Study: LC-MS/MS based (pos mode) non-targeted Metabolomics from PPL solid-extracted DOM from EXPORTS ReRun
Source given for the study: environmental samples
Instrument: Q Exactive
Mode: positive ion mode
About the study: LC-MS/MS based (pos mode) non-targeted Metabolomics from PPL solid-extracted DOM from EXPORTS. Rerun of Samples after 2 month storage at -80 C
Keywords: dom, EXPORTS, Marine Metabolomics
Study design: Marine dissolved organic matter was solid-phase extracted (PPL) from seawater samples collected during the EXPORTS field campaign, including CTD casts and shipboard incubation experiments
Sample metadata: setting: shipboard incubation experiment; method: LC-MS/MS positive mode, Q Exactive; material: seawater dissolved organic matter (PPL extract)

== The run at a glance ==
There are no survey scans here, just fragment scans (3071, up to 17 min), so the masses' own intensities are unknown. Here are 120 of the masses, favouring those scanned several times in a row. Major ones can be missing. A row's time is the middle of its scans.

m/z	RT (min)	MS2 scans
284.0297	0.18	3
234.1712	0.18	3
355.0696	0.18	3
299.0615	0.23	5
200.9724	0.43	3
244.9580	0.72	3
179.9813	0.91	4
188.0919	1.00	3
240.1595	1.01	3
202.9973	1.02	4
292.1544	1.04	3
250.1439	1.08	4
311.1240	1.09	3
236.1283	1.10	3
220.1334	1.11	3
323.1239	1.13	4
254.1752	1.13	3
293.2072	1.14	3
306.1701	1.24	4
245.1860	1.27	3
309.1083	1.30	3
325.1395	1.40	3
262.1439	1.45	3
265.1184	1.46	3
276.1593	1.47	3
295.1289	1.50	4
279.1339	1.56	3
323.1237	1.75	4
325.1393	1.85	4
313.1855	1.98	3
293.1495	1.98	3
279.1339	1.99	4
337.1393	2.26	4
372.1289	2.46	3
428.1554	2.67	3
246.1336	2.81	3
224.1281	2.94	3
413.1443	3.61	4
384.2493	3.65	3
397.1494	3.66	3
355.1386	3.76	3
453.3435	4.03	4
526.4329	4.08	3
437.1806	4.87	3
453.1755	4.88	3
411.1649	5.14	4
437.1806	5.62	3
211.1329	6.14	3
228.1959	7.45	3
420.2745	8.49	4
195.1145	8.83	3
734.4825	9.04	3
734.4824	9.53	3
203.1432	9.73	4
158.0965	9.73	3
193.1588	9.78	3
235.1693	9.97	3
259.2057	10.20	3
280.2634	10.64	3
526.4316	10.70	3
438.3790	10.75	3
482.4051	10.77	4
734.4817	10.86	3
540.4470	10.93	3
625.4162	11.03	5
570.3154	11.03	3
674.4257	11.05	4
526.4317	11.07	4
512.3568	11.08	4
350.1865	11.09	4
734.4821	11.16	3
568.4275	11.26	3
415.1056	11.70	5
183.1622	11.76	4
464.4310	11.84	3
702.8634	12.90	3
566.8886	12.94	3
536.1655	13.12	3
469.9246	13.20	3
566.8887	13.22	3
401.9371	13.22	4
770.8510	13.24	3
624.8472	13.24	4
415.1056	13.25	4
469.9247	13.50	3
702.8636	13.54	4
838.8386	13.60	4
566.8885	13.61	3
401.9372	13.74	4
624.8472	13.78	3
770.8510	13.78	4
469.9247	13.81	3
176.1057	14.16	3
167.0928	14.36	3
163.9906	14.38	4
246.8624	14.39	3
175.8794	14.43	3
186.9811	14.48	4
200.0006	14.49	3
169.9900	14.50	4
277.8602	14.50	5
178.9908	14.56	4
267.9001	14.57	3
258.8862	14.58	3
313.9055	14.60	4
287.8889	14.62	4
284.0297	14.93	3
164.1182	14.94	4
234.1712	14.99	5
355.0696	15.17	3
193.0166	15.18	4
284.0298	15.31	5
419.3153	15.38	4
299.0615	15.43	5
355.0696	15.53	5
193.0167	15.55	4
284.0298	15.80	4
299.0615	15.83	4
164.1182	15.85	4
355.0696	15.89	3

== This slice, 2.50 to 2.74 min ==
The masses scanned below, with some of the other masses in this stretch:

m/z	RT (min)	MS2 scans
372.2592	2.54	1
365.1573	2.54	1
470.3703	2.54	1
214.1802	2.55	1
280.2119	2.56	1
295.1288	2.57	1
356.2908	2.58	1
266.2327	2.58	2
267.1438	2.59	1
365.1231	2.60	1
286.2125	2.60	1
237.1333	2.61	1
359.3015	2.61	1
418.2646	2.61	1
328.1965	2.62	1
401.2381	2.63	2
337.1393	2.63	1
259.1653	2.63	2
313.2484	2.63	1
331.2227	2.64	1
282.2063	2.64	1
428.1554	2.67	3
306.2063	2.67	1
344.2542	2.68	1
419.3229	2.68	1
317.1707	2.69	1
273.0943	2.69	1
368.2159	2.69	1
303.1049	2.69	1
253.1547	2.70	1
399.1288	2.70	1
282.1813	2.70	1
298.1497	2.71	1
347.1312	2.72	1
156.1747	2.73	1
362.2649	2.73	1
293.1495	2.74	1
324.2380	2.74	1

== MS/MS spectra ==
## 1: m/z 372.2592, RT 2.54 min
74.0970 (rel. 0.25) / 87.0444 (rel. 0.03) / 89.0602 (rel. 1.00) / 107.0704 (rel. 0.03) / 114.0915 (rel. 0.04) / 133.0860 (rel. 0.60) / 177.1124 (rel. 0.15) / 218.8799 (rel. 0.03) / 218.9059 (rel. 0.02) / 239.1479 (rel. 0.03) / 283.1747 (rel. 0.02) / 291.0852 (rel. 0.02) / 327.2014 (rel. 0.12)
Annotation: Fragments: 133.0860 C6H13O3+, 89.0602 C4H9O2+. The ion is C16H38NO8+. (p = 0.99) Likely class: Organooxygen compounds.

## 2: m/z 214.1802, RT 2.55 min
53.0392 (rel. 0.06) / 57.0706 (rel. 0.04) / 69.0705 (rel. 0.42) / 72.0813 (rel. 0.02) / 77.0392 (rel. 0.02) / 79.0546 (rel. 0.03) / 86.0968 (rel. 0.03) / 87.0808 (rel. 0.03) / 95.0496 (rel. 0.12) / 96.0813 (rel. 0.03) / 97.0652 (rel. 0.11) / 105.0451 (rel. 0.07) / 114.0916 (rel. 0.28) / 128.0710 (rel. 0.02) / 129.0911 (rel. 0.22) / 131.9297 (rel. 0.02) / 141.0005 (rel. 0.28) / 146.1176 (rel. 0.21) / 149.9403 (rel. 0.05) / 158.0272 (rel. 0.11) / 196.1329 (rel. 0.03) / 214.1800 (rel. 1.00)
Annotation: Ion C12H24NO2+, likely [M+H]+ of C12H23NO2; structure open. (p = 0.99)

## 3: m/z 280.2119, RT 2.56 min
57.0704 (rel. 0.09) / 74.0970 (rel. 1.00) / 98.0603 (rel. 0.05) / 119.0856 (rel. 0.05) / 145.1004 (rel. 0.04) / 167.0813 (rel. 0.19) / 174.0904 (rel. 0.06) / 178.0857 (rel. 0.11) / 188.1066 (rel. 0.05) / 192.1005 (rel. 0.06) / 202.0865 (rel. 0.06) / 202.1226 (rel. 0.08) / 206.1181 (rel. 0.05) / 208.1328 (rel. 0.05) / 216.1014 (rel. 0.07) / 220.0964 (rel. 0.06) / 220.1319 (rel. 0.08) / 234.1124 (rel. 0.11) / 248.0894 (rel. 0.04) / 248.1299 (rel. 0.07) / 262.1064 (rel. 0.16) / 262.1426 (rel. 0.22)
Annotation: Tentative composition C13H30NO5+. This scan alone may not settle the call. (p = 0.81)

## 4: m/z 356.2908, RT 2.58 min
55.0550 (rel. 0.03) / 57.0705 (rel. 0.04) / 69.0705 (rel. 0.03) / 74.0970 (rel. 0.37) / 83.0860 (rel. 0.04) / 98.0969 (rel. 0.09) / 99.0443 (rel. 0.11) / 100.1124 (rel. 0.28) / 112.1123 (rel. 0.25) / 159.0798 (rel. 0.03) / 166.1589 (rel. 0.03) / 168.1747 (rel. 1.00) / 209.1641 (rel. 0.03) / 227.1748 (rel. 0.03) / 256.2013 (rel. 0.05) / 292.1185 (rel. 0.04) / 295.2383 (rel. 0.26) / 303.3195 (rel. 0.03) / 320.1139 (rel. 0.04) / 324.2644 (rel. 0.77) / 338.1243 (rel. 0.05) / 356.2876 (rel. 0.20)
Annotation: Assigned product ions: 324.2644 C18H34N3O2+, 168.1747 C11H22N+, 100.1124 C6H14N+, 74.0970 C4H12N+. Ion C19H38N3O3+, likely [M+H]+ of C19H37N3O3; structure open. (p = 0.86)

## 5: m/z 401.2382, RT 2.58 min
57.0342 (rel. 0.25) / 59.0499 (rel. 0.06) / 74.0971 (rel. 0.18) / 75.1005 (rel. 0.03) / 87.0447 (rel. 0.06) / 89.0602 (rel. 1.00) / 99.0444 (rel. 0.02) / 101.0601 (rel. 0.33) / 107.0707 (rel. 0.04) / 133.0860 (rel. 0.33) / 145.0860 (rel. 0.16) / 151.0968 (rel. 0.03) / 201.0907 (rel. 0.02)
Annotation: Ion C17H37O10+, likely [M+H]+ of C17H36O10; structure open. (p = 0.98).
Candidates for C17H36O10 [M+H]+, with the chance of each:
- OCCOCCOCCOCCOCC(O)COCCOCCOCCO (in silico) 0.08
- OCCOCCOCCOCCOCC(CO)OCCOCCOCCO (in silico) 0.03
- not listed 0.89

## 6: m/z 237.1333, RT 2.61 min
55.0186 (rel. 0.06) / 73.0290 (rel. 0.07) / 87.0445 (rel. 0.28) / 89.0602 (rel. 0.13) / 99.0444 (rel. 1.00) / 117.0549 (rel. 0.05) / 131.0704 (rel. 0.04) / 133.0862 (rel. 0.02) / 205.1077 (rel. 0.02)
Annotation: Fragment formulas: 99.0444 C5H7O2+, 89.0602 C4H9O2+, 87.0445 C4H7O2+, 73.0290 C3H5O2+. Ion C10H21O6+, likely [M+H]+ of C10H20O6; structure open. (p = 0.99).
Candidates for C10H20O6 [M+H]+, with the chance of each:
- methyl 3-[2-[2-(2-hydroxyethoxy)ethoxy]ethoxy]propanoate, COC(=O)CCOCCOCCOCCO 0.07
- COCCOC(=O)CCOCCOCCO (in silico) 0.04
- not listed 0.89

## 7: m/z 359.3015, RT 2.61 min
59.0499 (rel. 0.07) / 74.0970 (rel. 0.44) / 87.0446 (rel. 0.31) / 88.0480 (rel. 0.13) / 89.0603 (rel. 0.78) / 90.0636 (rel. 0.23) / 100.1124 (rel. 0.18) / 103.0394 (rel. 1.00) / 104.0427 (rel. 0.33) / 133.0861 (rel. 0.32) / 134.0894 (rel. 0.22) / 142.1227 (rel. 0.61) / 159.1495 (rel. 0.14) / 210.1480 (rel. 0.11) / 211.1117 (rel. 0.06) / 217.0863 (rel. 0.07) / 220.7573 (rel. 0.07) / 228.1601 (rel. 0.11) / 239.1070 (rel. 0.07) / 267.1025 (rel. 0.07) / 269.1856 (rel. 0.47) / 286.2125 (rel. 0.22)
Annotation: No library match. No formula scored well. Low-mass fragments fit 142.1227 C8H16NO+, 133.0861 C6H13O3+, 103.0394 C4H7O3+, 89.0603 C4H9O2+, 74.0970 C4H12N+.

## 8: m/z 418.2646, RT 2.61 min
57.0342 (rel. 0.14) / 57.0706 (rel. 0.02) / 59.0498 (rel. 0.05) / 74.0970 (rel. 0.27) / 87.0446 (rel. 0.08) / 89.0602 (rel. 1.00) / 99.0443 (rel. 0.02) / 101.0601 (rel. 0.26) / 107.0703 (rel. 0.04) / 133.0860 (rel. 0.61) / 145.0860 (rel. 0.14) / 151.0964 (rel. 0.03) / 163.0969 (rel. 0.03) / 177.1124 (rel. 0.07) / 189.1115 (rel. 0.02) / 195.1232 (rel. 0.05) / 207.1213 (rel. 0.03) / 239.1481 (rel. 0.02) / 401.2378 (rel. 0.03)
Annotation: Comes out with scan 5, and together they fit one molecule, C17H36O10, as [M+H]+ there and [M+NH4]+ here. So this ion is probably C17H40NO10+.

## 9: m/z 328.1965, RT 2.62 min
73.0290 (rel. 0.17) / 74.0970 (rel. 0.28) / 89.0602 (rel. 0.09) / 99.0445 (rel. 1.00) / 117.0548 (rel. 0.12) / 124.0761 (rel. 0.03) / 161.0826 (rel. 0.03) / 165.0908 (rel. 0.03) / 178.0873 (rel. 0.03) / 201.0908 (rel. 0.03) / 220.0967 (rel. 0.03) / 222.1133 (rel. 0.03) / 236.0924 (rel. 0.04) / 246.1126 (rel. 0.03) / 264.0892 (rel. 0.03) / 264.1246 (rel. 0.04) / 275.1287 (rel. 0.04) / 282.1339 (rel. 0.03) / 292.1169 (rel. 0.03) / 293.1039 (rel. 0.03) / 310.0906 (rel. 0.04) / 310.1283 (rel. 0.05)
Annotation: Tentative composition C13H30NO8+. The call may need more than this one scan. (p = 0.60)

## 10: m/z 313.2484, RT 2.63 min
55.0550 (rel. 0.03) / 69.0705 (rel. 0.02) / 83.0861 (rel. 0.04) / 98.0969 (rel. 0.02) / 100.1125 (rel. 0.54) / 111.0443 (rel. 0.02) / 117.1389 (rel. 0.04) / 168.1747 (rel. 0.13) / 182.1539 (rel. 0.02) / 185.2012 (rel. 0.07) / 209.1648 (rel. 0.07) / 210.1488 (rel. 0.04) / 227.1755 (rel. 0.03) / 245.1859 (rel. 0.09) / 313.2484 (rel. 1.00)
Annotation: Peaks explained: 245.1859 C12H25N2O3+, 209.1648 C12H21N2O+, 168.1747 C11H22N+, 100.1125 C6H14N+. Ion C17H33N2O3+, likely [M+H]+ of C17H32N2O3; structure open. (p = 0.88).
Candidates for C17H32N2O3 [M+H]+, with the chance of each:
- O=C(O)CCCCC(=O)NCCCCCCNC1CCCC1 (in silico) 0.17
- not listed 0.83

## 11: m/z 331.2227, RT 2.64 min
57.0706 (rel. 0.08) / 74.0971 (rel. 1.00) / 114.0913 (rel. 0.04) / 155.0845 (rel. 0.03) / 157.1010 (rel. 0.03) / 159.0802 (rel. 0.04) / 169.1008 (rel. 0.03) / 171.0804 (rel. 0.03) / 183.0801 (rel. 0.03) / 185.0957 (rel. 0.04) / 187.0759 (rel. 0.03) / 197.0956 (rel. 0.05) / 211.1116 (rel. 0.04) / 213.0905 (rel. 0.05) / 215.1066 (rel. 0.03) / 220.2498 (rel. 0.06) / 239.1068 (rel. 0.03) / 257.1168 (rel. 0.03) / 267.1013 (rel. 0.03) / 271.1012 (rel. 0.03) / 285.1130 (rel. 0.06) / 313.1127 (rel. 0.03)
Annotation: Ion C16H31N2O5+, likely [M+H]+ of C16H30N2O5; structure open. This scan alone may not settle the call. (p = 0.78)

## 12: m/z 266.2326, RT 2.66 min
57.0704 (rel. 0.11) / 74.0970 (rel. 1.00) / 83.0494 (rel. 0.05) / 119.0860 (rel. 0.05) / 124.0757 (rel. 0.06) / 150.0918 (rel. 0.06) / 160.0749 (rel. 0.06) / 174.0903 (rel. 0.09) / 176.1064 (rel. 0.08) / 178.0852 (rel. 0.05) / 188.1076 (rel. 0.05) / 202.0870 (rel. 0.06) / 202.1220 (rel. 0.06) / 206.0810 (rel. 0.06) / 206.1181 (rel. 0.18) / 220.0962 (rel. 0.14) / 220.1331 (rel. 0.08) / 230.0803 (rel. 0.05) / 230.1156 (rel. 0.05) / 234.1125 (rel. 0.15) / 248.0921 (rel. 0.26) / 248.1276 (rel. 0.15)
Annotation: Tentative composition C13H32NO4+. The call may need more than this one scan. (p = 0.75)

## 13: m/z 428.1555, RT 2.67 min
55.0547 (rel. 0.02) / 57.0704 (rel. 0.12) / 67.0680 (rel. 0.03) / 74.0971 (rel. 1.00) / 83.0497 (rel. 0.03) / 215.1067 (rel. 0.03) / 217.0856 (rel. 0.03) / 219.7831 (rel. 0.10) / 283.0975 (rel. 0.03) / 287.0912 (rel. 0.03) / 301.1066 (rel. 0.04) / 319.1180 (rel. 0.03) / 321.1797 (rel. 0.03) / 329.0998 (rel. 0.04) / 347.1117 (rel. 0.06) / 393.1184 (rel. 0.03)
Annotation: Tentative composition C19H26NO10+. This ion alone may not settle the call. (p = 0.59)

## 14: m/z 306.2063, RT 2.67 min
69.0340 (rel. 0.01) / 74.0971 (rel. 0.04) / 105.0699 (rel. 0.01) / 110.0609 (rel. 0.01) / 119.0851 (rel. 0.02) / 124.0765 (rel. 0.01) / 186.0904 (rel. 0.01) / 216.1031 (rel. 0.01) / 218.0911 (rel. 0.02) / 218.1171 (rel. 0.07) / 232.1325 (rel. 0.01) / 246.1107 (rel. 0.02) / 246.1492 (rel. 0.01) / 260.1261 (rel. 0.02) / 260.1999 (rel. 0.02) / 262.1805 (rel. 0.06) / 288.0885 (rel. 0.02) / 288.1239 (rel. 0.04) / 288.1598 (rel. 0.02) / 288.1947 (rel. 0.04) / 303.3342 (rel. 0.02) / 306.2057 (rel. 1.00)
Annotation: Assigned product ions: 262.1805 C16H24NO2+, 74.0971 C4H12N+. Ion C18H28NO3+, likely [M+H]+ of C18H27NO3; structure open.

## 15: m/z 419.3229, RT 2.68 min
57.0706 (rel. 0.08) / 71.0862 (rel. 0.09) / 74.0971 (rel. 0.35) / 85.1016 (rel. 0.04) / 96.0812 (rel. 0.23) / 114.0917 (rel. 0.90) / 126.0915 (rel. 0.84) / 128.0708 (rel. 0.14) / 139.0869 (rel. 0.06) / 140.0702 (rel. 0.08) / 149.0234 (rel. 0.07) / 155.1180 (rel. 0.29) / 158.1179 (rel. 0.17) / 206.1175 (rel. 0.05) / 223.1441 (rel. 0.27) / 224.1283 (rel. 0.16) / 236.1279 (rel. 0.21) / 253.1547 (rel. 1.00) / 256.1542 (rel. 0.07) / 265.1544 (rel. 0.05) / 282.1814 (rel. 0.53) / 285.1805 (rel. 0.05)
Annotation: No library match. No formula scored well. Low-mass fragments fit 155.1180 C8H15N2O+, 126.0915 C7H12NO+, 114.0917 C6H12NO+, 96.0812 C6H10N+, 74.0971 C4H12N+.

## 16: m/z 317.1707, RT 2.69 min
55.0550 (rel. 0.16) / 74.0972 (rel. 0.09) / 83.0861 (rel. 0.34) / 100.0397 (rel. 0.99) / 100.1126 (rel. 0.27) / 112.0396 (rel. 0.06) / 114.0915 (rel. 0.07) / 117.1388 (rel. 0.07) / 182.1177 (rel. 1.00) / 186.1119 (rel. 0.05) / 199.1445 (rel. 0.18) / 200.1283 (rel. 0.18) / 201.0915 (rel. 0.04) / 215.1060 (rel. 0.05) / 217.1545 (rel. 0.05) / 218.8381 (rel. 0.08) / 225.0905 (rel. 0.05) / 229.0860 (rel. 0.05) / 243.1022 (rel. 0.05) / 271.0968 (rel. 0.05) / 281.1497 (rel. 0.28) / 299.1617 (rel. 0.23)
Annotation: Fragment formulas: 182.1177 C10H16NO2+, 100.0397 C4H6NO2+, 83.0861 C6H11+. [M+H]+ of C14H24N2O6; best candidate, uncertain: O=C(O)CCC(=O)NCCCCCCNC(=O)CCC(=O)O. (p = 0.53). Likely class: Carboxylic acids and derivatives.
Candidates for C14H24N2O6 [M+H]+, with the chance of each:
- O=C(O)CCC(=O)NCCCCCCNC(=O)CCC(=O)O 0.53
- not listed 0.47

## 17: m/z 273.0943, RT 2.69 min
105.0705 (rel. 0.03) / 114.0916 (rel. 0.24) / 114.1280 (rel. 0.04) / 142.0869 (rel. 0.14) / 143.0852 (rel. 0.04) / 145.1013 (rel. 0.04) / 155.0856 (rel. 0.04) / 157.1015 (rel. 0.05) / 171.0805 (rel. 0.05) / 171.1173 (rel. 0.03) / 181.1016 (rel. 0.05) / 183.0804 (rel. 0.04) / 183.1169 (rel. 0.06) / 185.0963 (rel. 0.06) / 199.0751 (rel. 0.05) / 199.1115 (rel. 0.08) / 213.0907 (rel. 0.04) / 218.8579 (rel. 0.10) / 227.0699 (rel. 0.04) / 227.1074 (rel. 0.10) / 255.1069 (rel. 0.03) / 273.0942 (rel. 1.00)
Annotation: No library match. No formula scored well. Low-mass fragments fit 171.0805 C12H11O+, 157.1015 C12H13+, 155.0856 C12H11+, 145.1013 C11H13+, 114.0916 C6H12NO+.

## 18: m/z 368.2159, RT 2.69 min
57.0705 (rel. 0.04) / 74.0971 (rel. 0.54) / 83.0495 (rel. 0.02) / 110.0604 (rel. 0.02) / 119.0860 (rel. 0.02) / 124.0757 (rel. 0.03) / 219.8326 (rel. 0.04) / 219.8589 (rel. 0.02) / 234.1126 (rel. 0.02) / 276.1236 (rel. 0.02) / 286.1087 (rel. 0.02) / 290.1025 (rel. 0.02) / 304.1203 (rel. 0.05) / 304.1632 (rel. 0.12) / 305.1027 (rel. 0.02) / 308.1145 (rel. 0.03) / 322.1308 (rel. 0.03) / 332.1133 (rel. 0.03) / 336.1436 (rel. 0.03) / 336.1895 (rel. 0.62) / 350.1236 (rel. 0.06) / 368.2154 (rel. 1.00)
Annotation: Tentative composition C16H31N3NaO5+. This ion alone may not settle the call. (p = 0.67)

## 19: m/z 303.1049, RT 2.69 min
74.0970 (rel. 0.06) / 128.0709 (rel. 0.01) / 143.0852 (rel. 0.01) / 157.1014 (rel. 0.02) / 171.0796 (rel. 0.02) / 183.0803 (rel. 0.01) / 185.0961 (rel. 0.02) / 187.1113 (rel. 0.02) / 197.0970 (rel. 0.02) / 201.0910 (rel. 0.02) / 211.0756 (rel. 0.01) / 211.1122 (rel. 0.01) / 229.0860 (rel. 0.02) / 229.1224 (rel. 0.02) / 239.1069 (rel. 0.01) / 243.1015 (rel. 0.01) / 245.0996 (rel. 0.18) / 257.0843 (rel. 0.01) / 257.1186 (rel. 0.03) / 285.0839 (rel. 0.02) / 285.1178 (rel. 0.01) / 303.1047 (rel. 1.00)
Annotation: [M+Na]+ of C11H20O8; best candidate, uncertain: COC(=O)COCCOCCOCCOCC(=O)O. This ion alone may not settle the call. (p = 0.52)

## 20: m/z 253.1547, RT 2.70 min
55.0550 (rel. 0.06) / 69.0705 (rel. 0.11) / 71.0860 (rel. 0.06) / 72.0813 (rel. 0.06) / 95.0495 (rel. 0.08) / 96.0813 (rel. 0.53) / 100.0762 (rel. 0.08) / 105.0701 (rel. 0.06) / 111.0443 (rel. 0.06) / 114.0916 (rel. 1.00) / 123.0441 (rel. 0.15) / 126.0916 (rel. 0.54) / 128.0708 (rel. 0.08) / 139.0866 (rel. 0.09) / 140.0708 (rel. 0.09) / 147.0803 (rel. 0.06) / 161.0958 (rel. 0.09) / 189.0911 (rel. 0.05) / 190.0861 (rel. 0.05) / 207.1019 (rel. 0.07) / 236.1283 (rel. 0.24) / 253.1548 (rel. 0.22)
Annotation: The ion is C13H21N2O3+. (p = 0.99)

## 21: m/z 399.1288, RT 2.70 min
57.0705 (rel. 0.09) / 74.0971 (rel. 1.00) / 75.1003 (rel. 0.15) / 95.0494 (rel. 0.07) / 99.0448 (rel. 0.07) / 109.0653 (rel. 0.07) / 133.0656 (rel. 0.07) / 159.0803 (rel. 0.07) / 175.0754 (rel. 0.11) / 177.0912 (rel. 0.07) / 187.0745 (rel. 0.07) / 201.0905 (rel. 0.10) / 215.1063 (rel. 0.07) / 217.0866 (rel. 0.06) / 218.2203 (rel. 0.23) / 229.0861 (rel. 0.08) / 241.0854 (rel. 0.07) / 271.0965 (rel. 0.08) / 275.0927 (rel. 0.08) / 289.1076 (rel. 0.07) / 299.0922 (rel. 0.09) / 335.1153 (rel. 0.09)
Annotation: Tentative composition C18H23O10+. This scan alone may not settle the call. Some main peaks are unassigned, so the spectrum may be mixed.

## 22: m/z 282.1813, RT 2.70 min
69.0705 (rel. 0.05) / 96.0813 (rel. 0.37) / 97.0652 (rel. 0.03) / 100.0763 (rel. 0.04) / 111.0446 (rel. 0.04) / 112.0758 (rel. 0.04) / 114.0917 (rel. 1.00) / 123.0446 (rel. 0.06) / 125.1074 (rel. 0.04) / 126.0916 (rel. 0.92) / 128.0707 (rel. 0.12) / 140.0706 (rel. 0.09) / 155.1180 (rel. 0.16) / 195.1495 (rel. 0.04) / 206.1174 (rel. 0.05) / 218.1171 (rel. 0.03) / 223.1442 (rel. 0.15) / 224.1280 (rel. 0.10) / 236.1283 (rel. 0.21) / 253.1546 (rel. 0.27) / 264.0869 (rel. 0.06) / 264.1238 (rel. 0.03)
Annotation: Tentative composition C14H24N3O3+. (p = 0.80)

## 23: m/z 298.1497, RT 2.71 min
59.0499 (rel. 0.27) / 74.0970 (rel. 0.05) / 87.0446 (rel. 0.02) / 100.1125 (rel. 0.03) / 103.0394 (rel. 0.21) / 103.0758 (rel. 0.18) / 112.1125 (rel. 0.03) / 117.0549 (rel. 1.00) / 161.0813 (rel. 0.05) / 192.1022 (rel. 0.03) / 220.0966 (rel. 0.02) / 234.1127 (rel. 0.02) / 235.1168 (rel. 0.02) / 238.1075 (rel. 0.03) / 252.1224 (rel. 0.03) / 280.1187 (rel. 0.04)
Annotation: Elutes with scan 19, and the two masses fit one molecule, C11H20O8, as [M+Na]+ there and [M+NH4]+ here. [M+NH4]+ of C11H20O8; best candidate, uncertain: COC(=O)COCCOCCOCCOCC(=O)O. (p = 0.53).
Candidates for C11H20O8 [M+NH4]+, with the chance of each:
- COC(=O)COCCOCCOCCOCC(=O)O 0.53
- not listed 0.47

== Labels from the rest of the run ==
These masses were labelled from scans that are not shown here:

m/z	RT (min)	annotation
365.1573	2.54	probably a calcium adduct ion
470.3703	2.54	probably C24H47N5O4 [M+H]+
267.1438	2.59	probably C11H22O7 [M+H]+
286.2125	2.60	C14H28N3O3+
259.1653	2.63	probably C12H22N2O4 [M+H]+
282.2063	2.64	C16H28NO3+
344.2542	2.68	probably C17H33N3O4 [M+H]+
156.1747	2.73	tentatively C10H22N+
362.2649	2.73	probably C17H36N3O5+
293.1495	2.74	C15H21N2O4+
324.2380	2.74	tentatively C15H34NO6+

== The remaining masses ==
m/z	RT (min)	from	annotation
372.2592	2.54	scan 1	C16H38NO8+, in a PEG-type series, so probably a contaminant
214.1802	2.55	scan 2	probably C12H23NO2 [M+H]+
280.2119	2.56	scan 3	tentatively C13H30NO5+
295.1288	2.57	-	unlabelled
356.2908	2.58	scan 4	probably C19H37N3O3 [M+H]+
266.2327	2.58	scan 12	tentatively C13H32NO4+
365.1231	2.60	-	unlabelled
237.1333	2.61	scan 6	probably C10H20O6 [M+H]+
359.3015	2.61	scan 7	unlabelled
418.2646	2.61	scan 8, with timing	probably [M+NH4]+ of the molecule that gives 401.2381 (C17H36O10), in a PEG-type series, so probably a contaminant
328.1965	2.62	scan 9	tentatively C13H30NO8+
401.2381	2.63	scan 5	probably C17H36O10 [M+H]+, in a PEG-type series, so probably a contaminant
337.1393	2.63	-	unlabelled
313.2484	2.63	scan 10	probably C17H32N2O3 [M+H]+
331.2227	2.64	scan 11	probably C16H30N2O5 [M+H]+
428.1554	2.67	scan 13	tentatively C19H26NO10+
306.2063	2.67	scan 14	probably C18H27NO3 [M+H]+
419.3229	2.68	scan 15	unlabelled
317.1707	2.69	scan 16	tentatively O=C(O)CCC(=O)NCCCCCCNC(=O)CCC(=O)O, C14H24N2O6 [M+H]+, usually a lab contaminant
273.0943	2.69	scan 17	unlabelled
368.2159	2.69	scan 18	tentatively C16H31N3NaO5+
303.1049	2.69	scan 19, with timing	probably [M+Na]+ of the molecule that gives 298.1497 (tentatively COC(=O)COCCOCCOCCOCC(=O)O), usually a lab contaminant
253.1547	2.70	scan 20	C13H21N2O3+
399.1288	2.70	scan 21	tentatively C18H23O10+ (the spectrum may be mixed)
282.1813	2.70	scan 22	tentatively C14H24N3O3+
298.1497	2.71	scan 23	tentatively COC(=O)COCCOCCOCCOCC(=O)O, C11H20O8 [M+NH4]+, usually a lab contaminant
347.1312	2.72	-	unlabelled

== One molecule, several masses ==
- At 2.63 min, 2 masses probably come from one molecule, C17H36O10, in a PEG-type series, so probably a contaminant: 401.2381 [M+H]+ and 418.2646 [M+NH4]+.
- At 2.71 min, 2 masses probably come from one molecule, tentatively COC(=O)COCCOCCOCCOCC(=O)O (C11H20O8), usually a lab contaminant: 298.1497 [M+NH4]+ and 303.1049 [M+Na]+.